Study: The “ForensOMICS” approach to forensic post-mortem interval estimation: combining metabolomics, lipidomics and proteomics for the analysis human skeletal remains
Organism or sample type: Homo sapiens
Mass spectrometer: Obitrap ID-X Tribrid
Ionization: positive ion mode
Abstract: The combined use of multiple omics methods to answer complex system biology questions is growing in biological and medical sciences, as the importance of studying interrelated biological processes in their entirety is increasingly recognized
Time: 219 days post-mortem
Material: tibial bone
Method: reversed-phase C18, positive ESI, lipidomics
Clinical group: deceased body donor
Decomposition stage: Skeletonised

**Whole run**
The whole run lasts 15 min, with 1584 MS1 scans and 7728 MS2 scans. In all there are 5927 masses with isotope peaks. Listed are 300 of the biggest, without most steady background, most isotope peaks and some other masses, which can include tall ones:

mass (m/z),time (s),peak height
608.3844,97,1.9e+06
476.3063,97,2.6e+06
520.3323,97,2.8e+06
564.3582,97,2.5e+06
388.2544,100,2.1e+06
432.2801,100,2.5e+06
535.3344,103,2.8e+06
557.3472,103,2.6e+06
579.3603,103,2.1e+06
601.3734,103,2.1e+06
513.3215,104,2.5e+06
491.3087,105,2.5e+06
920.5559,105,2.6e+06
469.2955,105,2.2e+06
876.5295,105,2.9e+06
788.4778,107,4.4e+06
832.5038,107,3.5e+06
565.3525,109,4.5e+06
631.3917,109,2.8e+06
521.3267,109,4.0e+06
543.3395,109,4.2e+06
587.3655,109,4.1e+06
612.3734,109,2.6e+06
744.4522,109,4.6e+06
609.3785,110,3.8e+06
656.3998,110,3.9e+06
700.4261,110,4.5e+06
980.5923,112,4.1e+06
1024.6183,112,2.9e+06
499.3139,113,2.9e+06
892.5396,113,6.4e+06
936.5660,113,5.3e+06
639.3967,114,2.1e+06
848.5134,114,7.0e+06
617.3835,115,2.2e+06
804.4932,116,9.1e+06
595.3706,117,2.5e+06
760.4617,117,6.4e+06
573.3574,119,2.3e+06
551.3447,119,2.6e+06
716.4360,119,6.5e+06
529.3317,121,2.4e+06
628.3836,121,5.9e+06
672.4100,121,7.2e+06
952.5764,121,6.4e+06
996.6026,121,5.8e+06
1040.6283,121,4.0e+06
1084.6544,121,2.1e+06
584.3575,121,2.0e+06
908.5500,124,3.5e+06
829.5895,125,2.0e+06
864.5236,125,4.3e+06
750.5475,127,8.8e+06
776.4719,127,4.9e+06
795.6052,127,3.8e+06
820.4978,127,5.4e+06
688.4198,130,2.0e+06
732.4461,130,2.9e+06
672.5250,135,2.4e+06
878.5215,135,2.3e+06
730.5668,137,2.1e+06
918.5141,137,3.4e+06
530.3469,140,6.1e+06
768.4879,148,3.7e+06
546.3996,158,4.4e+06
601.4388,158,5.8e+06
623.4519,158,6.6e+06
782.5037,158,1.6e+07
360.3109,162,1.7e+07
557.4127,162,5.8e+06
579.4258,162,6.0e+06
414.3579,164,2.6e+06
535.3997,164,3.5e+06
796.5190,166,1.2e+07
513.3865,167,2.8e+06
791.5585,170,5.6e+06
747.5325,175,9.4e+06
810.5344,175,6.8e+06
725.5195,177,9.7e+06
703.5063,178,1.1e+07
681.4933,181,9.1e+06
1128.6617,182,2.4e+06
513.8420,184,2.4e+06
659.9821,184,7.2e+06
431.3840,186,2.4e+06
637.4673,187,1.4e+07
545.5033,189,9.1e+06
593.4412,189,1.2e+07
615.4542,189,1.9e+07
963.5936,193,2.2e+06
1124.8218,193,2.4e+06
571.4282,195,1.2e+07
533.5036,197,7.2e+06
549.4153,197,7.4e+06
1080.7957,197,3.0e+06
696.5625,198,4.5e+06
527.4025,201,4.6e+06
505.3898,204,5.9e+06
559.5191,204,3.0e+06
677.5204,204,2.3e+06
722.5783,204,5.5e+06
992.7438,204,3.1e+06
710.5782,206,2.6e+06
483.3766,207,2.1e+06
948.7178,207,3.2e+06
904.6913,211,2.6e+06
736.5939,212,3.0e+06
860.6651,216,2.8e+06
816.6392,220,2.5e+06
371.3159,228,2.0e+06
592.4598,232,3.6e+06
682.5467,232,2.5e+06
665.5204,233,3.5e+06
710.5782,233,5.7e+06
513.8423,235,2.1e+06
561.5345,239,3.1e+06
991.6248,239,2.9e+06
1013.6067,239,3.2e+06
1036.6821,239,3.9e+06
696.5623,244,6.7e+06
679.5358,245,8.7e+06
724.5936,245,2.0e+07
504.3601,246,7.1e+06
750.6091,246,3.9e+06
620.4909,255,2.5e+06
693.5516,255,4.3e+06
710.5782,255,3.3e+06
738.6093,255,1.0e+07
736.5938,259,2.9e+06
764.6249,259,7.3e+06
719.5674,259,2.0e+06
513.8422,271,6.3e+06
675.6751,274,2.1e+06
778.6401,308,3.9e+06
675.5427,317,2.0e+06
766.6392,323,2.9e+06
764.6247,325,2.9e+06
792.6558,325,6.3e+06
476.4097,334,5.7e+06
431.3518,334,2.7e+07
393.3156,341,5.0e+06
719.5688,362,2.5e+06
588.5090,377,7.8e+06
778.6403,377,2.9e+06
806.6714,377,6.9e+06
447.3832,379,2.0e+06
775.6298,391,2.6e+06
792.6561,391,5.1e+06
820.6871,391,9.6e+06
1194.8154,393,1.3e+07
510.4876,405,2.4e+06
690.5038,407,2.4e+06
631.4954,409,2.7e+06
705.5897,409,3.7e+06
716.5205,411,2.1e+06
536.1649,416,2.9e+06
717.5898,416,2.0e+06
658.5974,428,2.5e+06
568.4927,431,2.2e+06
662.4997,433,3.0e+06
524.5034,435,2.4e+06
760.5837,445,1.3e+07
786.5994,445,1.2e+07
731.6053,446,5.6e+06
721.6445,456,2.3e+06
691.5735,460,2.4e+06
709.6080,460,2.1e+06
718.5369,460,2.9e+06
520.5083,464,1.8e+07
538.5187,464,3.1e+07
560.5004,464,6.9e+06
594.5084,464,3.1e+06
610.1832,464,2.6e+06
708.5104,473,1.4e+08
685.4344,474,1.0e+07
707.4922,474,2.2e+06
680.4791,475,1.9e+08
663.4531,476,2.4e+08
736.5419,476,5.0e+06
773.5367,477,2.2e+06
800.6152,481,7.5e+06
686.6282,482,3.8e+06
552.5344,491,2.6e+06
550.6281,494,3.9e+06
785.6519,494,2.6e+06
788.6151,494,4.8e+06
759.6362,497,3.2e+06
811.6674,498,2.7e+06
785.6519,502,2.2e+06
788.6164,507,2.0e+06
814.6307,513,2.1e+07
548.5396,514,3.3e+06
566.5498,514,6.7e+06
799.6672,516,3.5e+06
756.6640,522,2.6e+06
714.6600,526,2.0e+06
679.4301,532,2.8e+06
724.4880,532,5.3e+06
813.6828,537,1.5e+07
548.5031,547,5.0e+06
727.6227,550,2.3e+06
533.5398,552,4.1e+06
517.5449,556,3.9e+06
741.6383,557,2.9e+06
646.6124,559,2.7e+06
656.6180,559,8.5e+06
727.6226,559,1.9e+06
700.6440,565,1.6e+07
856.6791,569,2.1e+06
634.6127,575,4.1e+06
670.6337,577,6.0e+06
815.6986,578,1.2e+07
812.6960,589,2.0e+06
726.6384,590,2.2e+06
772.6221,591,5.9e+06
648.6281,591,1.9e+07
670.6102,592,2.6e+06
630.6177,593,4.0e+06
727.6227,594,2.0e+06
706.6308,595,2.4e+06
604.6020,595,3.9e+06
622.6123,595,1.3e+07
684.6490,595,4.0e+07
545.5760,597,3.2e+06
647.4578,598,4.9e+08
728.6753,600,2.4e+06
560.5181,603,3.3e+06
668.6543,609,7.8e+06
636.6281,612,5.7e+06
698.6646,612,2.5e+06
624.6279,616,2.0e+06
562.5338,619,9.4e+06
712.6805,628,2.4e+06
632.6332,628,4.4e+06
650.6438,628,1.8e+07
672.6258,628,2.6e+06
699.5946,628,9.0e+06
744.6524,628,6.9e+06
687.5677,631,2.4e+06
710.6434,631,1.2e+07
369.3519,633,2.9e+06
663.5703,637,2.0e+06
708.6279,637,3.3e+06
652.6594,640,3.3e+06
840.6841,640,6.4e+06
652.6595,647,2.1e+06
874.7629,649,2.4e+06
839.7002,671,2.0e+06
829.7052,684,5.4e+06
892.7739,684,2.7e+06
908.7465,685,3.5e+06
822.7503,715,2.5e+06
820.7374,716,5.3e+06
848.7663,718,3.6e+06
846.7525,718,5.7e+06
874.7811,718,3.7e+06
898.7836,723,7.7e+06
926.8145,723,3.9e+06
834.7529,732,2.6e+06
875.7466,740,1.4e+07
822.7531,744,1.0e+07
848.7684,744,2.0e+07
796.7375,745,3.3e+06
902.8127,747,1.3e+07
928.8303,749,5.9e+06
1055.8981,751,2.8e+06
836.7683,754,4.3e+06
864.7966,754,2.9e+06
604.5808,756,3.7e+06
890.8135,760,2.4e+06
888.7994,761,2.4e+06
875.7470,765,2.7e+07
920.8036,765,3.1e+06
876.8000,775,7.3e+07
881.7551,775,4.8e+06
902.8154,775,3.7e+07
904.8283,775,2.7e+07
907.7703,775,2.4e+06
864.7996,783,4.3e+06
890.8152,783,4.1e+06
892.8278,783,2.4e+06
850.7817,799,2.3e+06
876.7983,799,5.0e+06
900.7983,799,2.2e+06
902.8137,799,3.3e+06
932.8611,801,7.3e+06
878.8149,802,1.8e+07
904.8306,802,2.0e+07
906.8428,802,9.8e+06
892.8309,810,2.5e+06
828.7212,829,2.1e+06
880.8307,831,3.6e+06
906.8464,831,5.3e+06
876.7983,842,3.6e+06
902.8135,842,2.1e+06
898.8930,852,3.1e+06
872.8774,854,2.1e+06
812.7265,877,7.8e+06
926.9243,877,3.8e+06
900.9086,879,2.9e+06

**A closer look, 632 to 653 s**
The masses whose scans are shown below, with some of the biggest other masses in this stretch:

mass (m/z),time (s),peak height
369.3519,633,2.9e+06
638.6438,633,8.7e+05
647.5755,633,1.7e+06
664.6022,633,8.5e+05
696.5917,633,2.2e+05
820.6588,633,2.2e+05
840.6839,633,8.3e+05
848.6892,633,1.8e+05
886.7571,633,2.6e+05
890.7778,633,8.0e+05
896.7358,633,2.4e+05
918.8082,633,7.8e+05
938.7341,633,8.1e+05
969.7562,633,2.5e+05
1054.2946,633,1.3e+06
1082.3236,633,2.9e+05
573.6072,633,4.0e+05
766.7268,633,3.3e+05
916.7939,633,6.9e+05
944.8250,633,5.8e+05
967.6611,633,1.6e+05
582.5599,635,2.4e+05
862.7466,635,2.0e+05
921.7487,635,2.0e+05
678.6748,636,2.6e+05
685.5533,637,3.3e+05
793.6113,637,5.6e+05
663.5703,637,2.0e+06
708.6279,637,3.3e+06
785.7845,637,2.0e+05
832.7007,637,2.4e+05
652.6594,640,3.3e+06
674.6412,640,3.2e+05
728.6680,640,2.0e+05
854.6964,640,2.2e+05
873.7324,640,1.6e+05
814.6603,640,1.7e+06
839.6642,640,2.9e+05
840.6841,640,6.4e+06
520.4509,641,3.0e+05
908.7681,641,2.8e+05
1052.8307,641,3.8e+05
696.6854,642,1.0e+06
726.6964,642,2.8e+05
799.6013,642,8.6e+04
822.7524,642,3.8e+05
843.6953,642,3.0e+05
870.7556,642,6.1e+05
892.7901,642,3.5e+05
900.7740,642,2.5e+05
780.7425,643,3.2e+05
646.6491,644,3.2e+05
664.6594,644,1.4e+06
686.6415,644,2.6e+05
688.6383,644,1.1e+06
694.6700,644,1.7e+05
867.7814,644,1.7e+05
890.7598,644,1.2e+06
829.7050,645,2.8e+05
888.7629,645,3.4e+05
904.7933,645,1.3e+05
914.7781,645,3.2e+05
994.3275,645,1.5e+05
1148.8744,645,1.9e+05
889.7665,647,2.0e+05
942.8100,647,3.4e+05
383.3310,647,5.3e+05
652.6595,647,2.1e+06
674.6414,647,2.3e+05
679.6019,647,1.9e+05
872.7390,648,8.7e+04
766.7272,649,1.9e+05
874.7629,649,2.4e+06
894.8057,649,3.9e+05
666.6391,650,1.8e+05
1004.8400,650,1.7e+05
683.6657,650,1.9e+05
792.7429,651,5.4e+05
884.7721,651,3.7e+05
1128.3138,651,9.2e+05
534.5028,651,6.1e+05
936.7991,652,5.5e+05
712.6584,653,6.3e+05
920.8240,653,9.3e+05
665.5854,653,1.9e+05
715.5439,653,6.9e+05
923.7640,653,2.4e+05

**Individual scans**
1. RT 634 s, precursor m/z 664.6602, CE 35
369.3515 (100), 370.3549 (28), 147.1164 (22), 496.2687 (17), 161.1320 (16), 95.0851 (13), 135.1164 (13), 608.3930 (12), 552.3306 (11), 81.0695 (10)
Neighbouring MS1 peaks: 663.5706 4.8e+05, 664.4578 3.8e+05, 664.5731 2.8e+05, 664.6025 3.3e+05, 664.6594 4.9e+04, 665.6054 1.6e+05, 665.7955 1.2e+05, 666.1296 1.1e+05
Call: Composition C43H86NO3+; not identified further. Much of the strong signal is not assigned to this ion. The spectrum may be mixed.

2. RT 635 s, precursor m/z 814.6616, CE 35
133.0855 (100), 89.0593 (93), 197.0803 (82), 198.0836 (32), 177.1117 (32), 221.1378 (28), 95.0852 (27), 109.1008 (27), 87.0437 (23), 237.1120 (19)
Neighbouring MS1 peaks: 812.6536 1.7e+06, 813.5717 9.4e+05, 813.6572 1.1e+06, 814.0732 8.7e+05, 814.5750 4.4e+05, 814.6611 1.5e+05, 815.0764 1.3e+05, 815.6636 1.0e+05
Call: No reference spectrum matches. No confident formula. Low-mass fragments fit 109.1008 C8H13+, 95.0852 C7H11+, 89.0593 C4H9O2+, 87.0437 C4H7O2+. The spectrum may be mixed.

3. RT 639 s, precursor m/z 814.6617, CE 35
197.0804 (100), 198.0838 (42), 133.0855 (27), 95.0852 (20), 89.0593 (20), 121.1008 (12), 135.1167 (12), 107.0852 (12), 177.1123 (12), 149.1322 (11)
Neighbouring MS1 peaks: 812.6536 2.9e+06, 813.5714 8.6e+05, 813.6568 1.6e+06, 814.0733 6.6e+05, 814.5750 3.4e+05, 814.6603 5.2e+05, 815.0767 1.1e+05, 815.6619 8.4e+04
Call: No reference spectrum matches. No confident formula. Low-mass fragments fit 149.1322 C11H17+, 135.1167 C10H15+, 121.1008 C9H13+, 107.0852 C8H11+, 95.0852 C7H11+, 89.0593 C4H9O2+. The spectrum may be mixed.

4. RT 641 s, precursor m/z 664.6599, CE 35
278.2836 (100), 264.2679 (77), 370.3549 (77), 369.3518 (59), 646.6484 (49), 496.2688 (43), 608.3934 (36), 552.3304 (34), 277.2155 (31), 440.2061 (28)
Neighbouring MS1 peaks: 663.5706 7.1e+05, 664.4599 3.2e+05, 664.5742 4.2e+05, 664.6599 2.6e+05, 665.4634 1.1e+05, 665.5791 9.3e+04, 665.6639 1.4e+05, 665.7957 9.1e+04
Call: C43H86NO3+; most likely C43H85NO3 as [M+H]+. No structure assigned. Confidence 0.91.
Annotated peaks: 646.6484: C43H84NO2+; 278.2836: C19H36N+; 277.2155: C18H29O2+; 264.2679: C18H34N+

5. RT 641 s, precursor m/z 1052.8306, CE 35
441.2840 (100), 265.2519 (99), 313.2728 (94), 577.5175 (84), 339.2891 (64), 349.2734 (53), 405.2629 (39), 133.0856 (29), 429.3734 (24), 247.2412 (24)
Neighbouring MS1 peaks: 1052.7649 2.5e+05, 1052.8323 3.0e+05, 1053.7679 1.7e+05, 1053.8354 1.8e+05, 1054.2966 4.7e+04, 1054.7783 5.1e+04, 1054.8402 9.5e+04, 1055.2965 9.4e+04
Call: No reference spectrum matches. No confident formula.

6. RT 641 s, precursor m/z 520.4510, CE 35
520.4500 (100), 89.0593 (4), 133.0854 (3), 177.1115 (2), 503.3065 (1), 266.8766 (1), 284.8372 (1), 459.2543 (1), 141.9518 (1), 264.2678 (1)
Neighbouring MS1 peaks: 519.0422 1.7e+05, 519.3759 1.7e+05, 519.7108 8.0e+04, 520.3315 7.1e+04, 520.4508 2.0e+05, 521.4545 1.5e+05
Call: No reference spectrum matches. No confident formula. Low-mass fragments fit 89.0593 C4H9O2+.

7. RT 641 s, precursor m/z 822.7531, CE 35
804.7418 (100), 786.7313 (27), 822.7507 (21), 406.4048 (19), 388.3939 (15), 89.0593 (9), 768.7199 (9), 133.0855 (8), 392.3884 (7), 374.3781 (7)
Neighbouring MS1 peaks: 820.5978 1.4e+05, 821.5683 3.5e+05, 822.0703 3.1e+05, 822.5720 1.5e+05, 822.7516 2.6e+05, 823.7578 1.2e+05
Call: Tentatively the lipid Cer 51:2;O5 (C51H99NO6, [M+H]+). Confidence 0.57.
Annotated peaks: 822.7507: precursor; 804.7418: C51H98NO5+; 786.7313: C51H96NO4+; 768.7199: C51H94NO3+; 392.3884: C26H50NO+; 388.3939: C27H50N+; 374.3781: C26H48N+

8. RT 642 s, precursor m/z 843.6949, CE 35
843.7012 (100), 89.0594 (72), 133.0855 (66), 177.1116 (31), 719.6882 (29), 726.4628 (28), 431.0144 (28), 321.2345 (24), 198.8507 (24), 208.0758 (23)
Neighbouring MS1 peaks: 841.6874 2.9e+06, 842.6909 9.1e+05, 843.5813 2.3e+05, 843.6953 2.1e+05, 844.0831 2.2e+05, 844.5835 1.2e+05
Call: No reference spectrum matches. No confident formula. Low-mass fragments fit 89.0594 C4H9O2+. The spectrum may be mixed.

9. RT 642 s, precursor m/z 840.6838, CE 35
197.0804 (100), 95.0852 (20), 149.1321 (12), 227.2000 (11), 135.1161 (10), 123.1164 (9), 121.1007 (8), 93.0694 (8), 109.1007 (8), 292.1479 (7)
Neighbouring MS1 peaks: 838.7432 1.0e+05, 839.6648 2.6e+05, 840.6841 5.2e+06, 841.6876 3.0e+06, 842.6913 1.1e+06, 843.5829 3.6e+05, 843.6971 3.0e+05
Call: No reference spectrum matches. No confident formula. Low-mass fragments fit 149.1321 C11H17+, 135.1161 C10H15+, 123.1164 C9H15+, 121.1007 C9H13+, 109.1007 C8H13+, 95.0852 C7H11+, 93.0694 C7H9+.

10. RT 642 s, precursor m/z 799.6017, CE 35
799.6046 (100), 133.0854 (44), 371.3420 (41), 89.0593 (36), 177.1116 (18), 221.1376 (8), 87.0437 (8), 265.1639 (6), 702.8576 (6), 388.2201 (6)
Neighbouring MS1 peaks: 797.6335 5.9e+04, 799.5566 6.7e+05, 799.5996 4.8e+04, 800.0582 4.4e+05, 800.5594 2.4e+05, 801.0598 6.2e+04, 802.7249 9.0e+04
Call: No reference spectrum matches. No confident formula. Low-mass fragments fit 89.0593 C4H9O2+, 87.0437 C4H7O2+. The spectrum may be mixed.

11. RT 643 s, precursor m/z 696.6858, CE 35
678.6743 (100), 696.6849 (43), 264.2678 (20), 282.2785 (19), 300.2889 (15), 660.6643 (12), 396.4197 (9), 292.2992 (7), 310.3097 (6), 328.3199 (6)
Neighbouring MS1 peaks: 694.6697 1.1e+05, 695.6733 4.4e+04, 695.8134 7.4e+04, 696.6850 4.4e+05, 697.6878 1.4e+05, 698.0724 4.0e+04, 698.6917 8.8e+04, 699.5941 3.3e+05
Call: Tentatively the lipid Cer 44:0;O3 (C44H89NO4, [M+H]+). Confidence 0.65.
Annotated peaks: 696.6849: precursor; 678.6743: C44H88NO3+; 660.6643: C44H86NO2+; 396.4197: C26H54NO+; 328.3199: C20H42NO2+; 310.3097: C20H40NO+; 300.2889: C18H38NO2+; 292.2992: C20H38N+; 282.2785: C18H36NO+; 264.2678: C18H34N+

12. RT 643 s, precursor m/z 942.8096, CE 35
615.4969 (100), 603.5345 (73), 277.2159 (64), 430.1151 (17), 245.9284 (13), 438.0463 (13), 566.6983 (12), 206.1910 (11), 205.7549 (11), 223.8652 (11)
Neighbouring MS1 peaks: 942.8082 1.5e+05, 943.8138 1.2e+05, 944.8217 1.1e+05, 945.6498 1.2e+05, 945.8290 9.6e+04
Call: Best ion formula, uncertain: C59H108NO7+.
Annotated peaks: 615.4969: C39H67O5+; 603.5345: C39H71O4+; 277.2159: C18H29O2+

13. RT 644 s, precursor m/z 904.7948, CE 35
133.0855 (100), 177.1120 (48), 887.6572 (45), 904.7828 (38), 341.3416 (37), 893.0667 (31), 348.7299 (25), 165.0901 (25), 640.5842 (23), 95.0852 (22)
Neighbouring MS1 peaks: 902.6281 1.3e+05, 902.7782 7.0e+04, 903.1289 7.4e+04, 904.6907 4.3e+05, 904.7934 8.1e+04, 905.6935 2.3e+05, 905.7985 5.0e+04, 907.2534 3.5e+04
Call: Best ion formula, uncertain: C56H106NO7+. A better scan would help confirm this. Confidence 0.89. The spectrum may be mixed.
Annotated peaks: 640.5842: C39H78NO5+; 341.3416: C22H45O2+; 165.0901: C10H13O2+; 95.0852: C7H11+

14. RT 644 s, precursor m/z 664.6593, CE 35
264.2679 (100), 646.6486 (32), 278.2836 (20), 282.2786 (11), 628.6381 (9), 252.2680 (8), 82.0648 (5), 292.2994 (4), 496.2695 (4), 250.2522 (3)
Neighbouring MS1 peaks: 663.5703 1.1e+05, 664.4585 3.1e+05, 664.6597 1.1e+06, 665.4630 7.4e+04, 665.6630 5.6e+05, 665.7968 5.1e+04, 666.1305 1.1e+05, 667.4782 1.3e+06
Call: Level 3: Cer 18:1;O2/25:0 | C43H85NO3 | [M+H]+.
Annotated peaks: 646.6486: C43H84NO2+; 628.6381: C43H82NO+; 282.2786: C18H36NO+; 278.2836: C19H36N+; 264.2679: C18H34N+; 252.2680: C17H34N+; 82.0648: C5H8N+

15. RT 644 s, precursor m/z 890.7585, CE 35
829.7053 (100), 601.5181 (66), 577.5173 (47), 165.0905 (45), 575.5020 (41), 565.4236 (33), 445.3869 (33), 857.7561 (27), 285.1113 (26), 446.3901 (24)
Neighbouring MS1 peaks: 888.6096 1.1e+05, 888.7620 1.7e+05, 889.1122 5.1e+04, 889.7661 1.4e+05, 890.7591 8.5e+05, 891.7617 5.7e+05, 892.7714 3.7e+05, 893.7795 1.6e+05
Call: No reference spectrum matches. No confident formula.

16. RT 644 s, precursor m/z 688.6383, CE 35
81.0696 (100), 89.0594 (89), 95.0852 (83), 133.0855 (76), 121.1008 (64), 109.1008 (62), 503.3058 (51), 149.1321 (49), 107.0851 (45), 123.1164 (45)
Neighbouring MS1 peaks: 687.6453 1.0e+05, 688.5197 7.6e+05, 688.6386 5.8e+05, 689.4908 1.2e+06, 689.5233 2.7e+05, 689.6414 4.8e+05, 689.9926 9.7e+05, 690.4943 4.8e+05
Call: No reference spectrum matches. No confident formula. Low-mass fragments fit 149.1321 C11H17+, 123.1164 C9H15+, 121.1008 C9H13+, 109.1008 C8H13+, 107.0851 C8H11+, 95.0852 C7H11+, 89.0594 C4H9O2+, 81.0696 C6H9+. The spectrum may be mixed.

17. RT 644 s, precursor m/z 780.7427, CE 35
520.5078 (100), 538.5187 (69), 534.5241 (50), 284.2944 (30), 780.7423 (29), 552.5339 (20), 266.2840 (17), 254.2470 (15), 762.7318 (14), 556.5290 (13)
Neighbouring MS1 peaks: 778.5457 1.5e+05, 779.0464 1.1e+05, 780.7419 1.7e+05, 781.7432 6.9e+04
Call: Tentatively CCCCCCCCCCCCCCCC(O)C(CO)NC(=O)CC(CCCCCCCCCCCCC)OC(=O)CCCCCCCCCCCCCC or a related isomer (C49H97NO5, [M+H]+). Confidence 0.63.
Annotated peaks: 780.7423: precursor; 762.7318: C49H96NO4+; 556.5290: C34H70NO4+; 552.5339: C35H70NO3+; 538.5187: C34H68NO3+; 534.5241: C35H68NO2+; 520.5078: C34H66NO2+; 284.2944: C18H38NO+; 266.2840: C18H36N+; 254.2470: C16H32NO+

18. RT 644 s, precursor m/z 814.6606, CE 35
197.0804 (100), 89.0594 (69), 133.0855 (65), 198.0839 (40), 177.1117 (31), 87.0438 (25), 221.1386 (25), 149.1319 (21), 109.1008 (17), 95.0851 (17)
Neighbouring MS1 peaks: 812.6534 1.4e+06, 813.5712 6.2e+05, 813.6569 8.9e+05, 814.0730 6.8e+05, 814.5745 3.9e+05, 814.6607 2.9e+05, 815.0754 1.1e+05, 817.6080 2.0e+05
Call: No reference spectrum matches. No confident formula. Low-mass fragments fit 149.1319 C11H17+, 109.1008 C8H13+, 95.0851 C7H11+, 89.0594 C4H9O2+, 87.0438 C4H7O2+. The spectrum may be mixed.

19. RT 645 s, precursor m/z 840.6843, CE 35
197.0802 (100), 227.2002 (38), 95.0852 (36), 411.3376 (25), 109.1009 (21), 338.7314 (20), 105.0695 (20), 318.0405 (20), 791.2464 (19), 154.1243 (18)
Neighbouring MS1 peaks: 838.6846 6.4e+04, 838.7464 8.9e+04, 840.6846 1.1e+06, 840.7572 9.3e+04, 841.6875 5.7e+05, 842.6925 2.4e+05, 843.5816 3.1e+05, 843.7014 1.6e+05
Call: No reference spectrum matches. No confident formula. Low-mass fragments fit 109.1009 C8H13+, 105.0695 C8H9+, 95.0852 C7H11+.

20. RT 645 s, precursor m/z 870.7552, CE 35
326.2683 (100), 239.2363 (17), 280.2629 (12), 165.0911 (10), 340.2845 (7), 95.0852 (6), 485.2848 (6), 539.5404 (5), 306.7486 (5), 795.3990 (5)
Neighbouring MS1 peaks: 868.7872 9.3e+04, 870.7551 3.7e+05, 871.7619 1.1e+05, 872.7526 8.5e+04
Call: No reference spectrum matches. No confident formula. Low-mass fragments fit 165.0911 C10H13O2+, 95.0852 C7H11+.

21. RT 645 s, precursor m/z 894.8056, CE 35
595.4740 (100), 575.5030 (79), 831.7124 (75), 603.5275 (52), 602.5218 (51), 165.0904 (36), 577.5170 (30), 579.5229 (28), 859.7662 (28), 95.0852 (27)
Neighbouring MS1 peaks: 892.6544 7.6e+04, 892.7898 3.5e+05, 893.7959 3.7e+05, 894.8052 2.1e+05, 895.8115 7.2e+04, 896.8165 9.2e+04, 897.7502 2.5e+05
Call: Best ion formula, uncertain: C55H106NO7+. The selected precursor is its M+2 isotope peak.

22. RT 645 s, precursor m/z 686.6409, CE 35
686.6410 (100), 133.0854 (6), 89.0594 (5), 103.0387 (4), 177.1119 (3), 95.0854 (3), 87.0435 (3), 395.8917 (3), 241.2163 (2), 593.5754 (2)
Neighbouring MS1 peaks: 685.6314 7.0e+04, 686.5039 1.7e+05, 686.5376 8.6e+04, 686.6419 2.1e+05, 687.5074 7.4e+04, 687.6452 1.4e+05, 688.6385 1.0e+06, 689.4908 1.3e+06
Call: Tentatively the lipid Cer 43:1;O2 (C43H85NO3, [M+Na]+). Another ion of the same compound would help confirm this. Confidence 0.54. The spectrum may be mixed.
Annotated peaks: 686.6410: precursor; 241.2163: C15H29O2+; 103.0387: C4H7O3+; 95.0854: C7H11+; 87.0435: C4H7O2+

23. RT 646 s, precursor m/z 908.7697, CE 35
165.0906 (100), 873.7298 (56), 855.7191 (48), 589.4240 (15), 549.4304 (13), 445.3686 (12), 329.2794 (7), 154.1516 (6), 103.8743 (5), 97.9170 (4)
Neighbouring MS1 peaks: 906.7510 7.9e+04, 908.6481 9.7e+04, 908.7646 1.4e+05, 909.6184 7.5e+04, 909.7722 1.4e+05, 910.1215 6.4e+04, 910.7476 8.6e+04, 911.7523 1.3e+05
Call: C58H102NO6+; most likely C58H98O6 as [M+NH4]+. No structure assigned. Confidence 0.76.
Annotated peaks: 873.7298: C58H97O5+; 855.7191: C58H95O4+; 549.4304: C37H57O3+; 445.3686: C32H47N+•; 165.0906: C10H13O2+

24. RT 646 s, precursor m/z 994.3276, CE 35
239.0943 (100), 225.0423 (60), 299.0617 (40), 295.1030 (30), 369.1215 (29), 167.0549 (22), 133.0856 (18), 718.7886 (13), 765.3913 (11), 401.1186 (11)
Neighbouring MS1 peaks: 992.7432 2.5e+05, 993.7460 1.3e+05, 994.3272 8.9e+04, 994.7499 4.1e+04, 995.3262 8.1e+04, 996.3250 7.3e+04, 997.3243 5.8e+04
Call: Reads as siloxane background ion. A better scan would help confirm this. Confidence 0.93. The spectrum may be mixed.

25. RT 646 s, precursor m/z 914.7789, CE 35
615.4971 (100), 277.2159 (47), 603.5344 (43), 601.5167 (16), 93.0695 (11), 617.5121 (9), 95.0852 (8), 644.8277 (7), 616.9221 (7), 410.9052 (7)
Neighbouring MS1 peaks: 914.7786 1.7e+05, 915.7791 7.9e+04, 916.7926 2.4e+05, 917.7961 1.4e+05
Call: Best ion formula, uncertain: C57H104NO7+.
Annotated peaks: 617.5121: C39H69O5+; 615.4971: C39H67O5+; 603.5344: C39H71O4+; 601.5167: C39H69O4+; 277.2159: C18H29O2+; 95.0852: C7H11+; 93.0695: C7H9+

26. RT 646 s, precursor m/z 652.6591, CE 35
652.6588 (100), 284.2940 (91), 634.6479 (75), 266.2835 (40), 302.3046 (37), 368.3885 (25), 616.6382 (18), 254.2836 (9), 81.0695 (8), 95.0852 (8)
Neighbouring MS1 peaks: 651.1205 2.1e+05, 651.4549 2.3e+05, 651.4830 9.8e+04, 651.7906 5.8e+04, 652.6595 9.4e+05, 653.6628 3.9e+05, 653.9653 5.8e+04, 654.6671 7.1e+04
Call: C42H85NO3, seen as [M+H]+: Cer 42:0;O2.
Annotated peaks: 652.6588: precursor; 634.6479: C42H84NO2+; 616.6382: C42H82NO+; 368.3885: C24H50NO+; 302.3046: C18H40NO2+; 284.2940: C18H38NO+; 266.2835: C18H36N+; 254.2836: C17H36N+; 95.0852: C7H11+

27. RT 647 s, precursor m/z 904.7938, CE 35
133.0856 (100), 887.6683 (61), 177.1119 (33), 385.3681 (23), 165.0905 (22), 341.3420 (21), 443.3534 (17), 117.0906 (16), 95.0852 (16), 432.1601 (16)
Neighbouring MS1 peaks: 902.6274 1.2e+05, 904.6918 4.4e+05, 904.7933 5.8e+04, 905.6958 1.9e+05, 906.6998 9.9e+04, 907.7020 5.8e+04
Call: Best ion formula, uncertain: C56H106NO7+. A better scan would help confirm this. Confidence 0.89. The spectrum may be mixed.
Annotated peaks: 443.3534: C32H45N+•; 385.3681: C27H47N+•; 165.0905: C10H13O2+; 117.0906: C6H13O2+; 95.0852: C7H11+

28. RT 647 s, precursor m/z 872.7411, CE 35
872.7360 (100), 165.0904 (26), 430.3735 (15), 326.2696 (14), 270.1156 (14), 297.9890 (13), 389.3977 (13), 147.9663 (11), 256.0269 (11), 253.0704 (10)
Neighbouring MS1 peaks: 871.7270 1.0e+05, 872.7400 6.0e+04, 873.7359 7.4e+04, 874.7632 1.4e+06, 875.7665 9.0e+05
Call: Best ion formula, uncertain: C55H99O7+. The selected precursor is its M+1 isotope peak.

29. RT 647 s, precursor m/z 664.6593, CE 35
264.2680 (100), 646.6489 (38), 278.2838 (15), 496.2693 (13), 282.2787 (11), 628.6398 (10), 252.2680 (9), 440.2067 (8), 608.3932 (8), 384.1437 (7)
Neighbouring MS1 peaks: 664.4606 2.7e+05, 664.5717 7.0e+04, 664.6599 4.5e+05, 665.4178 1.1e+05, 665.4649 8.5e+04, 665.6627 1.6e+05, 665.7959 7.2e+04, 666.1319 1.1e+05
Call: The fragments point to ceramide: Cer 18:1;O2/25:0, C43H85NO3, [M+H]+.
Annotated peaks: 646.6489: C43H84NO2+; 282.2787: C18H36NO+; 278.2838: C19H36N+; 264.2680: C18H34N+; 252.2680: C17H34N+

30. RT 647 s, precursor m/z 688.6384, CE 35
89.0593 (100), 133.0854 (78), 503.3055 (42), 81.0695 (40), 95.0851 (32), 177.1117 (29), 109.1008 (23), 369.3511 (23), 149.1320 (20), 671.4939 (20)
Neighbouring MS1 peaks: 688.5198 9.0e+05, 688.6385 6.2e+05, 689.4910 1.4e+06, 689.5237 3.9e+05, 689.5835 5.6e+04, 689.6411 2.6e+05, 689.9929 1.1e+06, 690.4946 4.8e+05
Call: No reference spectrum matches. No confident formula. Low-mass fragments fit 149.1320 C11H17+, 109.1008 C8H13+, 95.0851 C7H11+, 89.0593 C4H9O2+, 81.0695 C6H9+. The spectrum may be mixed.

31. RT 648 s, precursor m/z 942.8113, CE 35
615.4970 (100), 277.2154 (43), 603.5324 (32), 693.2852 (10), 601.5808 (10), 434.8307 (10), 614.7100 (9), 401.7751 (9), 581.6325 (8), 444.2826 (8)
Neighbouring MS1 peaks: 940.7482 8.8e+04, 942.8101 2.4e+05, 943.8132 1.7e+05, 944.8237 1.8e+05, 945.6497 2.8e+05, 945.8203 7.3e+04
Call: Best ion formula, uncertain: C59H108NO7+.
Annotated peaks: 615.4970: C39H67O5+; 603.5324: C39H71O4+; 277.2154: C18H29O2+

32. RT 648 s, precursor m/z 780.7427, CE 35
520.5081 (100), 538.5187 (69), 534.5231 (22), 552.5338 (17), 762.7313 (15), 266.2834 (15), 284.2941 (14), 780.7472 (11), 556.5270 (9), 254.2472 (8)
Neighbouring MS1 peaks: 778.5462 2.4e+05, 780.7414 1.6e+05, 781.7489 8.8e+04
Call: Tentatively CCCCCCCCCCCCCCCC(O)C(CO)NC(=O)CC(CCCCCCCCCCCCC)OC(=O)CCCCCCCCCCCCCC or a related isomer (C49H97NO5, [M+H]+). Confidence 0.64.
Annotated peaks: 780.7472: precursor; 762.7313: C49H96NO4+; 556.5270: C34H70NO4+; 552.5338: C35H70NO3+; 538.5187: C34H68NO3+; 534.5231: C35H68NO2+; 520.5081: C34H66NO2+; 284.2941: C18H38NO+; 266.2834: C18H36N+; 254.2472: C16H32NO+

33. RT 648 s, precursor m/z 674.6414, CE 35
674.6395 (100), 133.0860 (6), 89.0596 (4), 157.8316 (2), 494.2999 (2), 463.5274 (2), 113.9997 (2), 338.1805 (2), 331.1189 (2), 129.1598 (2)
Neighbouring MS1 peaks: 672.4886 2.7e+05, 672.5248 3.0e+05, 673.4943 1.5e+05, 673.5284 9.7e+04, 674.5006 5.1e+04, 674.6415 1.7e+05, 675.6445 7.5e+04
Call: Comes out with scan 26, and together they fit one molecule, C42H85NO3, as [M+H]+ there and [M+Na]+ here. The ion is then C42H85NNaO3+.

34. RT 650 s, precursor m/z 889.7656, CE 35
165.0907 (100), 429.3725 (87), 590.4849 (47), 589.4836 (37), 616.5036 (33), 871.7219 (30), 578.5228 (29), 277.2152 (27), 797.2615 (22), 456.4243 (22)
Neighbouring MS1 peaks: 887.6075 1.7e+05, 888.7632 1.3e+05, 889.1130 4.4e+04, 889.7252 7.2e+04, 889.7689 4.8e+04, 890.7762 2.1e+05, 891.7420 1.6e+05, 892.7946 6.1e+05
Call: Best ion formula, uncertain: C55H102NO7+. The selected precursor is its M+1 isotope peak. The spectrum may be mixed.

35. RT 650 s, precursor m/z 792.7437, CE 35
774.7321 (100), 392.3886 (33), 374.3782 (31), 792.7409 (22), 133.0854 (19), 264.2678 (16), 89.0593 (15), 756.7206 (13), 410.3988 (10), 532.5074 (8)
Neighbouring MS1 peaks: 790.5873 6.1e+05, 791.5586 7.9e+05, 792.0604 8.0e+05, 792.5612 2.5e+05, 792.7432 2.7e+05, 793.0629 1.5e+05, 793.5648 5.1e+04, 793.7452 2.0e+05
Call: Tentatively the lipid Cer 50:2;O4 (C50H97NO5, [M+H]+). Confidence 0.65. The spectrum may be mixed.
Annotated peaks: 792.7409: precursor; 774.7321: C50H96NO4+; 756.7206: C50H94NO3+; 532.5074: C35H66NO2+; 410.3988: C26H52NO2+; 392.3886: C26H50NO+; 374.3782: C26H48N+; 264.2678: C18H34N+

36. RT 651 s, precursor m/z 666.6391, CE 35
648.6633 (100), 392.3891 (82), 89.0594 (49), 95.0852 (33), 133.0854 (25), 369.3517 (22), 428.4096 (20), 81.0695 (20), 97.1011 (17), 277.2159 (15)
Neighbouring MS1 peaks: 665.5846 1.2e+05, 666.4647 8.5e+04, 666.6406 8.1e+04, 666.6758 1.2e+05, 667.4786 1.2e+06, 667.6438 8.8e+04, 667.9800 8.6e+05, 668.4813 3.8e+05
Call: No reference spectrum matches. No confident formula. Low-mass fragments fit 97.1011 C7H13+, 95.0852 C7H11+, 89.0594 C4H9O2+, 81.0695 C6H9+. The spectrum may be mixed.

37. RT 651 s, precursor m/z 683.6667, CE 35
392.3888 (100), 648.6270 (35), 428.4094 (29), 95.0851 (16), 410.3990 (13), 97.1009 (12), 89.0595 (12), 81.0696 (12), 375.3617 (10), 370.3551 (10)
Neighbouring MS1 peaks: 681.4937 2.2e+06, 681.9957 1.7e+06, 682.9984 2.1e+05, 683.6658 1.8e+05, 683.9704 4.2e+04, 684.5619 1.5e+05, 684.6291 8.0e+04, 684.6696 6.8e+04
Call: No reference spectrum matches. Ranked ion formulas (unconfirmed): C42H87N2O4+ 0.13. Neutral losses: H2O + NH3 to 648.6270. Low-mass fragments fit 97.1009 C7H13+, 95.0851 C7H11+, 89.0595 C4H9O2+, 81.0696 C6H9+.

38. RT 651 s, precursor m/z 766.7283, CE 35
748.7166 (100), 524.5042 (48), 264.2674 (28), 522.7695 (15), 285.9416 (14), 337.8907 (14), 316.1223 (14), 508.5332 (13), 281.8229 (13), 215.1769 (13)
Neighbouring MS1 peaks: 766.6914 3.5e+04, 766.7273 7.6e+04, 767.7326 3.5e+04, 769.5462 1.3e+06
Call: C48H96NO5+; most likely C48H95NO5 as [M+H]+. No structure assigned. Confidence 0.71.
Annotated peaks: 748.7166: C48H94NO4+; 524.5042: C33H66NO3+; 264.2674: C18H34N+

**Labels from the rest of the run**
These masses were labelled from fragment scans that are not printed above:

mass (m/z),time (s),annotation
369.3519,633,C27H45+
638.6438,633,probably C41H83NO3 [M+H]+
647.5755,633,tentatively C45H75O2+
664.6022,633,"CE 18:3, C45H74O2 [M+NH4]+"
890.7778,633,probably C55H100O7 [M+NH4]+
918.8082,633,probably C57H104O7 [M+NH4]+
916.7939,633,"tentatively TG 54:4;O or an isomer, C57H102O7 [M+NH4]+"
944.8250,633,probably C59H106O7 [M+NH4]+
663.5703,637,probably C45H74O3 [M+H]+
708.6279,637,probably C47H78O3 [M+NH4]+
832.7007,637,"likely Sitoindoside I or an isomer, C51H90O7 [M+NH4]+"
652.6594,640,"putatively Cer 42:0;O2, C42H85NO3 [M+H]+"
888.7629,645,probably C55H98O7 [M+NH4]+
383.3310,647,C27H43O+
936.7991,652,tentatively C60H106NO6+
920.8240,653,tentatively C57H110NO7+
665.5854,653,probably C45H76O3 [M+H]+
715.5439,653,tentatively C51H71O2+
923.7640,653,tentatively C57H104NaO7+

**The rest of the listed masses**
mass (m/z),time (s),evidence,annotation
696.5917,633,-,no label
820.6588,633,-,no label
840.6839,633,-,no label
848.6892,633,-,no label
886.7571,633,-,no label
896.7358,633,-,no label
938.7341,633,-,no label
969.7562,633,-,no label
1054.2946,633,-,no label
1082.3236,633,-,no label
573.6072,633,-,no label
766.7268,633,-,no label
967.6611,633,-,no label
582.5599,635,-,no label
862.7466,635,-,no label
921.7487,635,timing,probably [M+Na]+ of the molecule that gives 916.7939 (tentatively TG 54:4;O or an isomer)
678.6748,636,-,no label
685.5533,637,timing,probably [M+Na]+ of the molecule that gives 663.5703 (C45H74O3)
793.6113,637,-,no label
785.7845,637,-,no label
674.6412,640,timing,probably [M+Na]+ of the molecule that gives 652.6594 (putatively Cer 42:0;O2)
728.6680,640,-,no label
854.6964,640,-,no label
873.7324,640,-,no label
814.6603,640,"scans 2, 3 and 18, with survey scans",probably an isotope peak of 812.6537
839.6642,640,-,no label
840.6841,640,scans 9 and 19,no label
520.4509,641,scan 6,no label
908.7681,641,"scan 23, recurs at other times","probably C58H98O6 [M+NH4]+ (perhaps background, or a peak's tail)"
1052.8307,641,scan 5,no label
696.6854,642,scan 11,"tentatively Cer 44:0;O3, C44H89NO4 [M+H]+"
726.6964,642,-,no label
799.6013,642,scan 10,no label
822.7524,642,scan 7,"tentatively Cer 51:2;O5, C51H99NO6 [M+H]+"
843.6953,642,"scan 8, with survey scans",probably an isotope peak of 840.6841
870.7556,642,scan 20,no label
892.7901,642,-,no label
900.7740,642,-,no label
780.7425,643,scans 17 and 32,"tentatively CCCCCCCCCCCCCCCC(O)C(CO)NC(=O)CC(CCCCCCCCCCCCC)OC(=O)CCCCCCCCCCCCCC or an isomer, C49H97NO5 [M+H]+"
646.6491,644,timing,probably [M+H-H2O]+ of the molecule that gives 664.6594 (Cer 18:1;O2/25:0)
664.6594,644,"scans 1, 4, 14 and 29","Cer 18:1;O2/25:0, C43H85NO3 [M+H]+"
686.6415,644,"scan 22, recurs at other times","tentatively Cer 43:1;O2, C43H85NO3 [M+Na]+ (the spectrum may be mixed) (perhaps background, or a peak's tail)"
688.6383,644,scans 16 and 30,no label
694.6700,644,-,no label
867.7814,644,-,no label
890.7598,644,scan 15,no label
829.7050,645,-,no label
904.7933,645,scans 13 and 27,tentatively C56H106NO7+ (the spectrum may be mixed)
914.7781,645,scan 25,tentatively C57H104NO7+
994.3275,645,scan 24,probably a siloxane background ion
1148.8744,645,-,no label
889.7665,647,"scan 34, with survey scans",probably an isotope peak of 888.7629
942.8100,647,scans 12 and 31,tentatively C59H108NO7+
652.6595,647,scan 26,"putatively Cer 42:0;O2, C42H85NO3 [M+H]+"
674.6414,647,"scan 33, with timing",probably [M+Na]+ of the molecule that gives 652.6595 (putatively Cer 42:0;O2)
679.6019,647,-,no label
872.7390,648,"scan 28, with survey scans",probably an isotope peak of 871.7302
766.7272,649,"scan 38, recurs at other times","probably C48H95NO5 [M+H]+ (perhaps background, or a peak's tail)"
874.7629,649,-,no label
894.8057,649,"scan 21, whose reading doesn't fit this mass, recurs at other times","no label (perhaps background, or a peak's tail)"
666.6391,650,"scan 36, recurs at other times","no label (perhaps background, or a peak's tail)"
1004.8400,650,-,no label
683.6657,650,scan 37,no label
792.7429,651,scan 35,"tentatively Cer 50:2;O4, C50H97NO5 [M+H]+ (the spectrum may be mixed)"
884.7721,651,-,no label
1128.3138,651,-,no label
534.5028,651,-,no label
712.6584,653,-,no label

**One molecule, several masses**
- At 633 s, 2 masses probably come from one molecule, tentatively TG 54:4;O or an isomer (C57H102O7): 916.7939 [M+NH4]+ and 921.7487 [M+Na]+.
- At 637 s, 2 masses probably come from one molecule, C45H74O3: 663.5703 [M+H]+ and 685.5533 [M+Na]+.
- At 640 s, 2 masses probably come from one molecule, putatively Cer 42:0;O2 (C42H85NO3): 652.6594 [M+H]+ and 674.6412 [M+Na]+.
- At 644 s, 2 masses probably come from one molecule, Cer 18:1;O2/25:0 (C43H85NO3): 664.6594 [M+H]+ and 646.6491 [M+H-H2O]+.
- At 647 s, 2 masses probably come from one molecule, putatively Cer 42:0;O2 (C42H85NO3): 652.6595 [M+H]+ and 674.6414 [M+Na]+.